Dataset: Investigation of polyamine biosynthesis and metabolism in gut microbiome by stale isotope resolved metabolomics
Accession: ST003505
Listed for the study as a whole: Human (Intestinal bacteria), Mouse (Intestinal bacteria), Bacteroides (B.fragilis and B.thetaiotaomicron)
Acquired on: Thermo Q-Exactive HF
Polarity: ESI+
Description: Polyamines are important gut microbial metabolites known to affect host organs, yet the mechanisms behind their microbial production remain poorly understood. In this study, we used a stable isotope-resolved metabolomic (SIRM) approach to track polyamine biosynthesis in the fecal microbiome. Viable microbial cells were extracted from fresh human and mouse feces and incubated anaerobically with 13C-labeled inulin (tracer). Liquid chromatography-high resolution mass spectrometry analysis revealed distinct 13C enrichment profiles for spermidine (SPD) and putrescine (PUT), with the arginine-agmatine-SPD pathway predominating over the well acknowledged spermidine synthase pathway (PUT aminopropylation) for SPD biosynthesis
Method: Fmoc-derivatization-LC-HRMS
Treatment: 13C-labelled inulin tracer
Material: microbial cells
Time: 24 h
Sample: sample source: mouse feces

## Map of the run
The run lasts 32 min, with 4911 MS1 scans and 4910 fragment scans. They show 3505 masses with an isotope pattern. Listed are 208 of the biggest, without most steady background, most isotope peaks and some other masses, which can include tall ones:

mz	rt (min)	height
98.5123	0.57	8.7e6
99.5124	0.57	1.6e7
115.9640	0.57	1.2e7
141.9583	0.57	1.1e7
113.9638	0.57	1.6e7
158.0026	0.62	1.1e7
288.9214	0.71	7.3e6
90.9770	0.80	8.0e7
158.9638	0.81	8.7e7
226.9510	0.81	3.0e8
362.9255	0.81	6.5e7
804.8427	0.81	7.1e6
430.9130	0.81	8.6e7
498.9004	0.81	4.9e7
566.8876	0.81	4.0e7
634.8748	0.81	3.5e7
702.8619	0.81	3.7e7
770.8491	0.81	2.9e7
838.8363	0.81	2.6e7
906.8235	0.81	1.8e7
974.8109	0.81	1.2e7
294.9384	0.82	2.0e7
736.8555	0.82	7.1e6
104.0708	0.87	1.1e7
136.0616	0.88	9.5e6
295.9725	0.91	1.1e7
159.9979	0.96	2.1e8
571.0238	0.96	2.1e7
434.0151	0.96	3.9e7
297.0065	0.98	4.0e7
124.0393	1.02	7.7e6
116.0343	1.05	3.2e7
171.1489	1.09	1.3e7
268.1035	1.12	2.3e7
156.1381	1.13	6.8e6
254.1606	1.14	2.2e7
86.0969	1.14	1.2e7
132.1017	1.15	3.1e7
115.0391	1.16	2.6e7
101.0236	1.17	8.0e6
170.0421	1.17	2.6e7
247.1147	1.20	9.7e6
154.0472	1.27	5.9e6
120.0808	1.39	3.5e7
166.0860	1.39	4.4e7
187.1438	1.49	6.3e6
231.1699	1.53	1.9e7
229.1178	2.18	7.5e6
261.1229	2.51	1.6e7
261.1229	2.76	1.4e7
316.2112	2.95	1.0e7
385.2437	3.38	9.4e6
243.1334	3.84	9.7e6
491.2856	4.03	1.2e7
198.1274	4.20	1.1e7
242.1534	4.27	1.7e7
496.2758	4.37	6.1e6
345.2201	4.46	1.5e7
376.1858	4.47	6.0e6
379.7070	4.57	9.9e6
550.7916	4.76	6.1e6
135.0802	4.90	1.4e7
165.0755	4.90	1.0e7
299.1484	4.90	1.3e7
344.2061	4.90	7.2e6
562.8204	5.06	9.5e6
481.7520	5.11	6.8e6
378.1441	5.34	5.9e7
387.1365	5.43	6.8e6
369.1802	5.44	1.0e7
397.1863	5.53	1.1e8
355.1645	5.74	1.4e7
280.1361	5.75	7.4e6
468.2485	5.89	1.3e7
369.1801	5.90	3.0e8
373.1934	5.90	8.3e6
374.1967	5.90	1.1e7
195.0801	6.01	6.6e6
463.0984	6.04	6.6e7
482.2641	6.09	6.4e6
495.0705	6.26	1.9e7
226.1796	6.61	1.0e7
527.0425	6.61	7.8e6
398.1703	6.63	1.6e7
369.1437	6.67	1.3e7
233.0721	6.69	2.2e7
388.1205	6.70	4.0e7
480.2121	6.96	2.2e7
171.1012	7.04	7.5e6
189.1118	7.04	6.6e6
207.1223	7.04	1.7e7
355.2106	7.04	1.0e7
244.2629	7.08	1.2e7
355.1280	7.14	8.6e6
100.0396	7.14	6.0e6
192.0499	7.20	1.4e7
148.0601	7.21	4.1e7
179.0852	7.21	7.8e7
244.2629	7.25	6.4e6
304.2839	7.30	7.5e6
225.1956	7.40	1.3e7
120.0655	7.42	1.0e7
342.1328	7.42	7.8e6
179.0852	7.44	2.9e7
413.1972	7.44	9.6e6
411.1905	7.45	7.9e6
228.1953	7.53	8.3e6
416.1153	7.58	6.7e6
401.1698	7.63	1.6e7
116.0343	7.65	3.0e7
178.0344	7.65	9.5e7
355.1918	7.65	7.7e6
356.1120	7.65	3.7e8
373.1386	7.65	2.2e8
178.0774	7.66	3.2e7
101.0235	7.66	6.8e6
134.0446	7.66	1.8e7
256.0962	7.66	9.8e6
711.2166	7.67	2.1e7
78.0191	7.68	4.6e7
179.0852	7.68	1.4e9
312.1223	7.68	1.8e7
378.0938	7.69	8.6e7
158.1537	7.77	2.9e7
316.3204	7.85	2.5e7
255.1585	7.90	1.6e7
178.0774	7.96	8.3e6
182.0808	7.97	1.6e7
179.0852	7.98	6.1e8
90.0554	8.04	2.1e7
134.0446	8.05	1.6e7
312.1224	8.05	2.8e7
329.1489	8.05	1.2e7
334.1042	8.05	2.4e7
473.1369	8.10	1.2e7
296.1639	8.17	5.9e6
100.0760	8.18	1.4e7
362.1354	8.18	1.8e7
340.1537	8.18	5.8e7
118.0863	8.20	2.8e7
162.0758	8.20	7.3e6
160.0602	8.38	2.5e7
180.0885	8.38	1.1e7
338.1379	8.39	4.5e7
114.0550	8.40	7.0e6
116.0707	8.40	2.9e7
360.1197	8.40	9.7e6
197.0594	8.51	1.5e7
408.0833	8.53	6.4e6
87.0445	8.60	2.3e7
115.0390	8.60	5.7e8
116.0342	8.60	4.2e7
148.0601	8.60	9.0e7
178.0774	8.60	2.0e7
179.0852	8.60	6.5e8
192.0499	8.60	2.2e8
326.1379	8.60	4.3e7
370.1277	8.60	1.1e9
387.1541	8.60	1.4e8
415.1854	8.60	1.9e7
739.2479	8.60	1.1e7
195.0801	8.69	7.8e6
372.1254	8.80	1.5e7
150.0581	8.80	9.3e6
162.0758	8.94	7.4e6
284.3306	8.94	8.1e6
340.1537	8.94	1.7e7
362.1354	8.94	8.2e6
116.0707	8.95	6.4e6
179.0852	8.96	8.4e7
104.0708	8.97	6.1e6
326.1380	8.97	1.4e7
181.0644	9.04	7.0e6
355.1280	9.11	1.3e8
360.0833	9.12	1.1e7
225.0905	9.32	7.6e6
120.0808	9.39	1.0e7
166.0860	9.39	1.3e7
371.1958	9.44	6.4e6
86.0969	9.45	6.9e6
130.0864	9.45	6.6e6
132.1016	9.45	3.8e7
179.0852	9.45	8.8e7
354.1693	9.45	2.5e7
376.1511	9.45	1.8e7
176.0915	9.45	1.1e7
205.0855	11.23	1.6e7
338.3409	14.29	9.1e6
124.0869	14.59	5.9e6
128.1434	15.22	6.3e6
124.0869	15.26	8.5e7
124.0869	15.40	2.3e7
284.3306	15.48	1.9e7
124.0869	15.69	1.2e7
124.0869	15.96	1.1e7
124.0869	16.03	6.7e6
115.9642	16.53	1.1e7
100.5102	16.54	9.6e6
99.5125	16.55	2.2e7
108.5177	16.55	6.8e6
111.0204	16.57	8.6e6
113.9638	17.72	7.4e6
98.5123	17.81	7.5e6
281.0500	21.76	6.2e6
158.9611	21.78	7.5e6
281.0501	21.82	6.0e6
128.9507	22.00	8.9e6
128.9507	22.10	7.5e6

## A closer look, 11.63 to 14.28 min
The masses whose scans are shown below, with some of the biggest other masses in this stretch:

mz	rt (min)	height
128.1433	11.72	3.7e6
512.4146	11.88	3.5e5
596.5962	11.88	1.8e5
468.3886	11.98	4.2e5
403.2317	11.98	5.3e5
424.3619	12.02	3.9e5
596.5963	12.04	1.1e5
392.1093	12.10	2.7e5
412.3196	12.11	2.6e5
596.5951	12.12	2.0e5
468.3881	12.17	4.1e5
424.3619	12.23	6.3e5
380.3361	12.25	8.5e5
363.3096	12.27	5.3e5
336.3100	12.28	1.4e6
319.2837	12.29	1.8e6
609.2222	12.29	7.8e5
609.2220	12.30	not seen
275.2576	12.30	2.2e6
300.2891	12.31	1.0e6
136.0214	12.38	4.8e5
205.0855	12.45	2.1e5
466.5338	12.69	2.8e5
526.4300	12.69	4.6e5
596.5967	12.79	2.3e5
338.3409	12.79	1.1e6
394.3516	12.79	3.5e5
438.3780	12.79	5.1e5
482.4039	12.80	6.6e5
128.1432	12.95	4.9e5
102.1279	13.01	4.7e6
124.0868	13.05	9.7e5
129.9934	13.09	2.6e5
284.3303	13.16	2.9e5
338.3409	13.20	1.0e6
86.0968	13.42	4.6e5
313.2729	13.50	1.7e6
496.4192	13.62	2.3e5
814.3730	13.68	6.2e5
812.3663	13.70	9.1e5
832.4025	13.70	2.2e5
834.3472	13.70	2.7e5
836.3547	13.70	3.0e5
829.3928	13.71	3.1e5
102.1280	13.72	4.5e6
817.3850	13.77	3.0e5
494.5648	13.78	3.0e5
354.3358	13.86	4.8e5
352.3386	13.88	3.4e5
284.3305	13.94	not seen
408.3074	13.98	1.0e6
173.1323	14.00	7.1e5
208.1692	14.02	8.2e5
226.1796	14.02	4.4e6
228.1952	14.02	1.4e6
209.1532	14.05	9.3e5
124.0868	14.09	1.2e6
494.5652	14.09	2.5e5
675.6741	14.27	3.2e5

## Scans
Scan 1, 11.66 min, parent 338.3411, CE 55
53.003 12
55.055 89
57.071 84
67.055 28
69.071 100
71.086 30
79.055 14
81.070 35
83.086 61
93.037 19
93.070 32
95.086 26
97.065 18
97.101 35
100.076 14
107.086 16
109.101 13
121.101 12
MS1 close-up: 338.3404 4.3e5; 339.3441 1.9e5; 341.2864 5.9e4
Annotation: A weak lead: FA 22:1 amide, C22H43NO, [M+H]+.
Annotated peaks:
  53.003: C3HO+
  55.055: C4H7+
  57.071: C4H9+
  67.055: C5H7+
  69.071: C5H9+
  71.086: C5H11+
  79.055: C6H7+
  81.070: C6H9+
  83.086: C6H11+
  93.070: C7H9+
  95.086: C7H11+
  97.065: C6H9O+
  97.101: C7H13+
  100.076: C5H10NO+
  107.086: C8H11+
  109.101: C8H13+
  121.101: C9H13+

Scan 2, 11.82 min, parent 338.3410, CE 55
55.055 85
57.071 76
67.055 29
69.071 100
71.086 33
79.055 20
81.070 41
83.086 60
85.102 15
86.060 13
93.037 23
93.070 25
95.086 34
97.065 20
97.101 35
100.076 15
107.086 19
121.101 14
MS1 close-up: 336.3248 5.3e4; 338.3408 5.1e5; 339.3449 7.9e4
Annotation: A weak lead: FA 22:1 amide, C22H43NO, [M+H]+.
Annotated peaks:
  55.055: C4H7+
  57.071: C4H9+
  67.055: C5H7+
  69.071: C5H9+
  71.086: C5H11+
  79.055: C6H7+
  81.070: C6H9+
  83.086: C6H11+
  85.102: C6H13+
  86.060: C4H8NO+
  93.070: C7H9+
  95.086: C7H11+
  97.065: C6H9O+
  97.101: C7H13+
  100.076: C5H10NO+
  107.086: C8H11+
  121.101: C9H13+

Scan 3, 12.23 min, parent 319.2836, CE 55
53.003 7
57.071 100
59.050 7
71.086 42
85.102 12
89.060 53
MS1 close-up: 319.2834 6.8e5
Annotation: [M+H]+ of Triethylene Glycol Monododecyl Ether (C18H38O4); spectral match. CCCCCCCCCCCCOCCOCCOCCO Chain, branch and double-bond positions are not determined.
Annotated peaks:
  57.071: C4H9+
  71.086: C5H11+
  85.102: C6H13+

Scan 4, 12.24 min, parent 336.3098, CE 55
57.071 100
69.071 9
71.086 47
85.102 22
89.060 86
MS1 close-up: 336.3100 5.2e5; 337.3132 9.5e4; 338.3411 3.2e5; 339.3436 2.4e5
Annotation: Elutes with scan 3, and together they fit one molecule, C18H38O4, as [M+H]+ there and [M+NH4]+ here. [M+NH4]+ of C18H38O4; probably Triethylene Glycol Monododecyl Ether, CCCCCCCCCCCCOCCOCCOCCO or a near isomer. Class: Organooxygen compounds.
Annotated peaks:
  57.071: C4H9+
  69.071: C5H9+
  71.086: C5H11+
  85.102: C6H13+

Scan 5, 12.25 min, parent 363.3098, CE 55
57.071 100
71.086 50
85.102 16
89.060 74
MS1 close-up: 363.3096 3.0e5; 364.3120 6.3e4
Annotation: [M+H]+ of C20H42O5; probably 3,6,9,12-Tetraoxatetracosan-1-ol, CCCCCCCCCCCCOCCOCCOCCOCCO or a near isomer. Class: Organooxygen compounds.
Annotated peaks:
  57.071: C4H9+
  71.086: C5H11+
  85.102: C6H13+

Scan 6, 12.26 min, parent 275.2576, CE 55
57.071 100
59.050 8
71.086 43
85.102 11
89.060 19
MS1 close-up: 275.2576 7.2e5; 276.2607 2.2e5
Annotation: Likely formula C16H34O3 ([M+H]+, ion C16H35O3+).
Possible structures for C16H34O3 [M+H]+ (probability):
  0.43 2-(2-dodecoxyethoxy)ethanol, CCCCCCCCCCCCOCCOCCO
  0.05 1-(2-methoxyethoxymethoxy)dodecane, CCCCCCCCCCCCOCOCCOC
  0.04 CCCCCCCCCCCCOCOCC(C)O (in silico)
  0.04 CCCCCCCCCCCCOCOCCCO (in silico)
  0.44 none of these
Annotated peaks:
  57.071: C4H9+
  59.050: C3H7O+
  71.086: C5H11+
  85.102: C6H13+

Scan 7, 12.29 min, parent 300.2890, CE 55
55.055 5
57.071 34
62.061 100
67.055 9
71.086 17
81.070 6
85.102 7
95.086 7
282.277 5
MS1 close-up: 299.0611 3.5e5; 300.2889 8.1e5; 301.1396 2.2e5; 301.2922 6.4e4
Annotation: [M+H]+ of C18H37NO2; probably Palmitoylethanolamide, CCCCCCCCCCCCCCCC(=O)NCCO or a near isomer. Class: Organonitrogen compounds.
Annotated peaks:
  55.055: C4H7+
  57.071: C4H9+
  62.061: C2H8NO+
  67.055: C5H7+
  71.086: C5H11+
  81.070: C6H9+
  85.102: C6H13+
  95.086: C7H11+

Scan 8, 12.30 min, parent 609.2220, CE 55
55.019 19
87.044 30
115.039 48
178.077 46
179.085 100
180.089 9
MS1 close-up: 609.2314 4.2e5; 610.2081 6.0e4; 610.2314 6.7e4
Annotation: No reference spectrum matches. No confident formula. Fragments with one fitting formula: 115.039 C5H7O3+, 87.044 C4H7O2+.

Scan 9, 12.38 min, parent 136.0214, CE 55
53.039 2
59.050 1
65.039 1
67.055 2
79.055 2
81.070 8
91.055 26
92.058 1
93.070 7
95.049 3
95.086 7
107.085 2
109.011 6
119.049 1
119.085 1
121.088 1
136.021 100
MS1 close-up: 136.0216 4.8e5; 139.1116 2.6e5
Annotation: Best ion formula, uncertain: C7H6NS+.

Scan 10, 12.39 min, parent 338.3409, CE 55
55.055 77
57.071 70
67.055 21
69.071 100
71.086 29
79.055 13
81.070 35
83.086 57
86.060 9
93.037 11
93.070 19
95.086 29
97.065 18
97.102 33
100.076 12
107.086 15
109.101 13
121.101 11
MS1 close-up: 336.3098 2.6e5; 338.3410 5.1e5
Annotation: A weak lead: FA 22:1 amide, C22H43NO, [M+H]+.
Annotated peaks:
  55.055: C4H7+
  57.071: C4H9+
  67.055: C5H7+
  69.071: C5H9+
  71.086: C5H11+
  79.055: C6H7+
  81.070: C6H9+
  83.086: C6H11+
  86.060: C4H8NO+
  93.070: C7H9+
  95.086: C7H11+
  97.065: C6H9O+
  97.102: C7H13+
  100.076: C5H10NO+
  107.086: C8H11+
  109.101: C8H13+
  121.101: C9H13+

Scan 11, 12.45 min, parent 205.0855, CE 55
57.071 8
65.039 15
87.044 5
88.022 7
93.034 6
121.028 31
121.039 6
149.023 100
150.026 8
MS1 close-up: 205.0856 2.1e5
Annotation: [M+H-H2O]+ of C12H14O4; probably Monobutyl phthalate, CCCCOC(=O)c1ccccc1C(=O)O or a near isomer. Class: Benzene and substituted derivatives.
Possible structures for C12H14O4 [M+H-H2O]+ (probability):
  0.45 Monobutyl phthalate, CCCCOC(=O)c1ccccc1C(=O)O
  0.55 none of these
Annotated peaks:
  57.071: C4H9+
  65.039: C5H5+
  87.044: C4H7O2+
  93.034: C6H5O+
  121.028: C7H5O2+ loss of C5H8O
  149.023: C8H5O3+ loss of C4H8

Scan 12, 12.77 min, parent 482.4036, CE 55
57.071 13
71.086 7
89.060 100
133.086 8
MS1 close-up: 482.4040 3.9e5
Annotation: Likely formula C25H52O7 ([M+NH4]+, ion C25H56NO7+).
Possible structures for C25H52O7 [M+NH4]+ (probability):
  0.51 CCCCCCCCCCCCCOCCOCCOCCOCCOCCOCCO
  0.04 CC(C)CCCCCCCCCCOCCOCCOCCOCCOCCOCCO
  0.45 none of these
Annotated peaks:
  57.071: C4H9+
  71.086: C5H11+

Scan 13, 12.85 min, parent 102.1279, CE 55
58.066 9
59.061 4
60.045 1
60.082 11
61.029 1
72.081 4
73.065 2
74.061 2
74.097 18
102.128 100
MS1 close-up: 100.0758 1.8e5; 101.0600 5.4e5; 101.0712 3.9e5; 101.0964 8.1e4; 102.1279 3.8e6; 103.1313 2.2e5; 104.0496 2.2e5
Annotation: Ion formula C6H16N+; adduct and structure open. Class: Organonitrogen compounds.
Annotated peaks:
  58.066: C3H8N+ loss of C3H8
  60.082: C3H10N+ loss of C3H6
  72.081: C4H10N+ loss of C2H6
  74.097: C4H12N+ loss of C2H4
  102.128: C6H16N+ (precursor)

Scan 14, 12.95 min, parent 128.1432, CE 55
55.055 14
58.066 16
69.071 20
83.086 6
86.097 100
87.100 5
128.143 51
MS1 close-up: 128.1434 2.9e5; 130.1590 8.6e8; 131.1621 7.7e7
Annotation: Likely formula C8H17N ([M+H]+, ion C8H18N+).
Annotated peaks:
  55.055: C4H7+ loss of C4H11N
  58.066: C3H8N+ loss of C5H10
  69.071: C5H9+ loss of C3H9N
  83.086: C6H11+ loss of C2H7N
  86.097: C5H12N+ loss of C3H6
  128.143: C8H18N+ (precursor)

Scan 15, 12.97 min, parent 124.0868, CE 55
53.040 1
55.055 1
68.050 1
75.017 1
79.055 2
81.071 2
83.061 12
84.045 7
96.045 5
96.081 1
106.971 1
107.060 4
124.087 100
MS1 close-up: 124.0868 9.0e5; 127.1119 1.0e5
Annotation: Ion formula C6H10N3+; adduct and structure open. Class: Diazines.
Annotated peaks:
  53.040: C4H5+ loss of C2H5N3
  55.055: C4H7+ loss of C2H3N3
  68.050: C4H6N+ loss of C2H4N2
  83.061: C4H7N2+ loss of C2H3N
  107.060: C6H7N2+ loss of NH3
  124.087: C6H10N3+ (precursor)

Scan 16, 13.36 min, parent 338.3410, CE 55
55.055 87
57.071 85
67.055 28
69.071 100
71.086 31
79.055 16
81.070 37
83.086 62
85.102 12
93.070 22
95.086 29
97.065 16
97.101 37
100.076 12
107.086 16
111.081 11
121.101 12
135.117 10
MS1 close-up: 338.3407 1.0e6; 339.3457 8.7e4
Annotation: A weak lead: FA 22:1 amide, C22H43NO, [M+H]+.
Annotated peaks:
  55.055: C4H7+
  57.071: C4H9+
  67.055: C5H7+
  69.071: C5H9+
  71.086: C5H11+
  79.055: C6H7+
  81.070: C6H9+
  83.086: C6H11+
  85.102: C6H13+
  93.070: C7H9+
  95.086: C7H11+
  97.065: C6H9O+
  97.101: C7H13+
  100.076: C5H10NO+
  107.086: C8H11+
  111.081: C7H11O+
  121.101: C9H13+
  135.117: C10H15+

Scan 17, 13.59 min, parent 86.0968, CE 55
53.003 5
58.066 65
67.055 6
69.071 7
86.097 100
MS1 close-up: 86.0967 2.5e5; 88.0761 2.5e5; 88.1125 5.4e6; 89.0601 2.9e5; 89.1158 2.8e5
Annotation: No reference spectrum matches. No confident formula. Mass differences fit NH3 to 69.071, C2H4 to 58.066.

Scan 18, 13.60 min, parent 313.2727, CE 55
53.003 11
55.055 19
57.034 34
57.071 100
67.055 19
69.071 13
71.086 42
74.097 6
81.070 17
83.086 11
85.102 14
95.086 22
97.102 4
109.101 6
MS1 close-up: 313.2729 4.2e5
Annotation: A weak lead: MG 16:0, C19H38O4, [M+H-H2O]+.
Annotated peaks:
  53.003: C3HO+
  55.055: C4H7+
  57.034: C3H5O+
  57.071: C4H9+
  67.055: C5H7+
  69.071: C5H9+
  71.086: C5H11+
  81.070: C6H9+
  83.086: C6H11+
  85.102: C6H13+
  95.086: C7H11+
  97.102: C7H13+
  109.101: C8H13+

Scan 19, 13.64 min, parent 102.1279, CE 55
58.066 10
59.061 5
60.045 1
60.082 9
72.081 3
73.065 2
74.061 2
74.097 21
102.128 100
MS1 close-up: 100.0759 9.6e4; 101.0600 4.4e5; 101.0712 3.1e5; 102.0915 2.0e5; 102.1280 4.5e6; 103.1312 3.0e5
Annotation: Likely formula C6H15N ([M+H]+, ion C6H16N+).
Possible structures for C6H15N [M+H]+ (probability):
  0.21 Dipropylamine, CCCNCCC
  0.07 Triethylamine, CCN(CC)CC
  0.72 none of these
Annotated peaks:
  58.066: C3H8N+ loss of C3H8
  60.082: C3H10N+ loss of C3H6
  72.081: C4H10N+ loss of C2H6
  74.097: C4H12N+ loss of C2H4
  102.128: C6H16N+ (precursor)

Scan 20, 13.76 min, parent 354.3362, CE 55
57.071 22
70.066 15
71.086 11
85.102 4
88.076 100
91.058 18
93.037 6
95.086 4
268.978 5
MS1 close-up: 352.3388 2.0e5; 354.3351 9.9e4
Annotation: Likely formula C22H43NO2 ([M+H]+, ion C22H44NO2+).
Possible structures for C22H43NO2 [M+H]+ (probability):
  0.26 1-morpholin-4-yloctadecan-1-one, CCCCCCCCCCCCCCCCCC(=O)N1CCOCC1
  0.74 none of these
Annotated peaks:
  57.071: C4H9+
  70.066: C4H8N+
  71.086: C5H11+
  85.102: C6H13+
  88.076: C4H10NO+
  95.086: C7H11+

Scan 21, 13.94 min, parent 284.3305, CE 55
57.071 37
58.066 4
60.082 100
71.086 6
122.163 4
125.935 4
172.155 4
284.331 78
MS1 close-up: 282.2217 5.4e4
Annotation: [M]+ of C19H42N; a weak lead is cetrimonium, CCCCCCCCCCCCCCCC[N+](C)(C)C or something close to it. This spectrum alone may not be enough to confirm it.
Annotated peaks:
  57.071: C4H9+
  58.066: C3H8N+
  60.082: C3H10N+
  71.086: C5H11+
  284.331: C19H42N+ (precursor)

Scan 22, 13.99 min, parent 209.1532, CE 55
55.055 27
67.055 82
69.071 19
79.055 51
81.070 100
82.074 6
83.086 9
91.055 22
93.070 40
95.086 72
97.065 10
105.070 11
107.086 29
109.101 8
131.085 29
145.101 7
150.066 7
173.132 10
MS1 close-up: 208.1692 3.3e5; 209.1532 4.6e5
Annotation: Ion formula C13H21O2+; adduct and structure open.
Annotated peaks:
  55.055: C4H7+
  67.055: C5H7+
  69.071: C5H9+
  79.055: C6H7+
  81.070: C6H9+
  83.086: C6H11+
  91.055: C7H7+
  93.070: C7H9+
  95.086: C7H11+
  97.065: C6H9O+
  105.070: C8H9+
  107.086: C8H11+
  109.101: C8H13+
  131.085: C10H11+
  145.101: C11H13+
  173.132: C13H17+ loss of 2 H2O

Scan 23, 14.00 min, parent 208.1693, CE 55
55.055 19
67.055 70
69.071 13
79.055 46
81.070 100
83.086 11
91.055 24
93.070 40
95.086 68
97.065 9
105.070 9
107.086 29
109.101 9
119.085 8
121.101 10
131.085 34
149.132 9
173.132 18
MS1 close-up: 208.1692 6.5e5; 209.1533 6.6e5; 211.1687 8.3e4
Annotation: Ion formula C13H22NO+; adduct and structure open.
Annotated peaks:
  55.055: C4H7+
  67.055: C5H7+
  69.071: C5H9+
  79.055: C6H7+
  81.070: C6H9+
  83.086: C6H11+
  91.055: C7H7+
  93.070: C7H9+
  95.086: C7H11+
  97.065: C6H9O+
  105.070: C8H9+
  107.086: C8H11+
  109.101: C8H13+ loss of C5H9NO
  119.085: C9H11+ loss of C4H11NO
  121.101: C9H13+ loss of C4H9NO
  131.085: C10H11+
  149.132: C11H17+ loss of C2H5NO
  173.132: C13H17+ loss of H2O + NH3

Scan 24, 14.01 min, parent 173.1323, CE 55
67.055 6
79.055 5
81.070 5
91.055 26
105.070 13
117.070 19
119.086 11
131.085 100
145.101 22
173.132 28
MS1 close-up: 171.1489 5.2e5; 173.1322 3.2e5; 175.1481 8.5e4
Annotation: Elutes with scan 23, which has this ion among its fragments, so it may be a piece formed before the scan. Without that clue: Ion formula C13H17+; adduct and structure open.
Annotated peaks:
  67.055: C5H7+
  79.055: C6H7+ loss of C7H10
  81.070: C6H9+ loss of C7H8
  91.055: C7H7+ loss of C6H10
  105.070: C8H9+ loss of C5H8
  117.070: C9H9+ loss of C4H8
  119.086: C9H11+ loss of C4H6
  131.085: C10H11+ loss of C3H6
  145.101: C11H13+ loss of C2H4
  173.132: C13H17+ (precursor)

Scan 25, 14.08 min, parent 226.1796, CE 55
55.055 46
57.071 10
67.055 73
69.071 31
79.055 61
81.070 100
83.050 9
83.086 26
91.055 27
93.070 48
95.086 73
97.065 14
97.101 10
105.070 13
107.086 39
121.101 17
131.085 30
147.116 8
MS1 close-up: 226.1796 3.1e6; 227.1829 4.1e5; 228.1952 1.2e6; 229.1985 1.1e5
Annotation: Ion formula C13H24NO2+; adduct and structure open.
Annotated peaks:
  55.055: C4H7+
  57.071: C4H9+
  67.055: C5H7+
  69.071: C5H9+
  79.055: C6H7+
  81.070: C6H9+
  83.050: C5H7O+
  83.086: C6H11+
  91.055: C7H7+
  93.070: C7H9+
  95.086: C7H11+
  97.065: C6H9O+
  97.101: C7H13+
  105.070: C8H9+
  107.086: C8H11+
  121.101: C9H13+
  131.085: C10H11+
  147.116: C11H15+

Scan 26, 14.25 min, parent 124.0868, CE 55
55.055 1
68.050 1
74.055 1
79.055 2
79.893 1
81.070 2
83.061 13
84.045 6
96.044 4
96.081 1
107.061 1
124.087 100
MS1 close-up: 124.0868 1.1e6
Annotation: Ion formula C6H10N3+; adduct and structure open.

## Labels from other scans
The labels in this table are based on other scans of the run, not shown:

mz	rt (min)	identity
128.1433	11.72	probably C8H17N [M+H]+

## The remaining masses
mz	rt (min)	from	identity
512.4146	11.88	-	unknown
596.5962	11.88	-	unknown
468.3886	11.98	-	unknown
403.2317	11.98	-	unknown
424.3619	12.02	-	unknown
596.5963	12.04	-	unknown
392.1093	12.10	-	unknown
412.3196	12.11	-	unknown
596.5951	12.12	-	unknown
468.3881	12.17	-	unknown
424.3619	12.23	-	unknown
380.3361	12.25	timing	probably [M+NH4]+ of the molecule that gives 363.3096 (likely 3,6,9,12-Tetraoxatetracosan-1-ol or an isomer), usually a lab contaminant
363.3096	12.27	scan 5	likely 3,6,9,12-Tetraoxatetracosan-1-ol or an isomer, C20H42O5 [M+H]+, usually a lab contaminant
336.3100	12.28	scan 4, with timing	probably [M+NH4]+ of the molecule that gives 319.2837 (putatively Triethylene Glycol Monododecyl Ether or an isomer), usually a lab contaminant
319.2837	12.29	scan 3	putatively Triethylene Glycol Monododecyl Ether or an isomer, C18H38O4 [M+H]+, usually a lab contaminant
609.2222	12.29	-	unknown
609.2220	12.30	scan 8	unknown
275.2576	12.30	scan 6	probably C16H34O3 [M+H]+
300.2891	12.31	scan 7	likely Palmitoylethanolamide or an isomer, C18H37NO2 [M+H]+
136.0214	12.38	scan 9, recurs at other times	tentatively C7H6NS+ (perhaps background, or a peak's tail)
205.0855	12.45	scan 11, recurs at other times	likely Monobutyl phthalate or an isomer, C12H14O4 [M+H-H2O]+, usually a lab contaminant (perhaps background, or a peak's tail)
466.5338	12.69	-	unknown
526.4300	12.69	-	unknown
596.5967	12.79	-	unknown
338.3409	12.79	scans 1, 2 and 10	tentatively FA 22:1 amide, C22H43NO [M+H]+, usually a lab contaminant
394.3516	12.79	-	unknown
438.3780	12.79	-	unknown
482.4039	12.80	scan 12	probably C25H52O7 [M+NH4]+
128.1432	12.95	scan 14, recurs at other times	probably C8H17N [M+H]+ (perhaps background, or a peak's tail)
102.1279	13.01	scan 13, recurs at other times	C6H16N+ (perhaps background, or a peak's tail)
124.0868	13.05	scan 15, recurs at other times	C6H10N3+ (perhaps background, or a peak's tail)
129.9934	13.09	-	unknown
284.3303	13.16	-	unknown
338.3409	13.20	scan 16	tentatively FA 22:1 amide, C22H43NO [M+H]+, usually a lab contaminant
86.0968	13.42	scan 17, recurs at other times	unknown (perhaps background, or a peak's tail)
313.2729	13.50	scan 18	tentatively MG 16:0, C19H38O4 [M+H-H2O]+
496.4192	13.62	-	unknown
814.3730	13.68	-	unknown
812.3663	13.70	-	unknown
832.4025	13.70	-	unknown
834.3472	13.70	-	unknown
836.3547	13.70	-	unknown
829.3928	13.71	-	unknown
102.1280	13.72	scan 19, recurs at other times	probably C6H15N [M+H]+ (perhaps background, or a peak's tail)
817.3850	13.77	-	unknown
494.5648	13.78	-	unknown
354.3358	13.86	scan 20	probably C22H43NO2 [M+H]+
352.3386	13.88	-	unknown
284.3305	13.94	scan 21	tentatively cetrimonium or an isomer, C19H42N [M]+, usually a lab contaminant (not in the survey scan, so doubtful)
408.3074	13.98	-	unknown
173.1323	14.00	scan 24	C13H17+
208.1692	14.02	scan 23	C13H22NO+
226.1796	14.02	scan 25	C13H24NO2+
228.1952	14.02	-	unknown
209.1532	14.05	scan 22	C13H21O2+
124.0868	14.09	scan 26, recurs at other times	probably C6H10N3+ (perhaps background, or a peak's tail)
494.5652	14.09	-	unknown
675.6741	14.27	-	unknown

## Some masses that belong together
- At 12.27 min, 2 masses probably come from one molecule, likely 3,6,9,12-Tetraoxatetracosan-1-ol or an isomer (C20H42O5), usually a lab contaminant: 363.3096 [M+H]+ and 380.3361 [M+NH4]+.
- At 12.29 min, 2 masses probably come from one molecule, putatively Triethylene Glycol Monododecyl Ether or an isomer (C18H38O4), usually a lab contaminant: 319.2837 [M+H]+ and 336.3100 [M+NH4]+.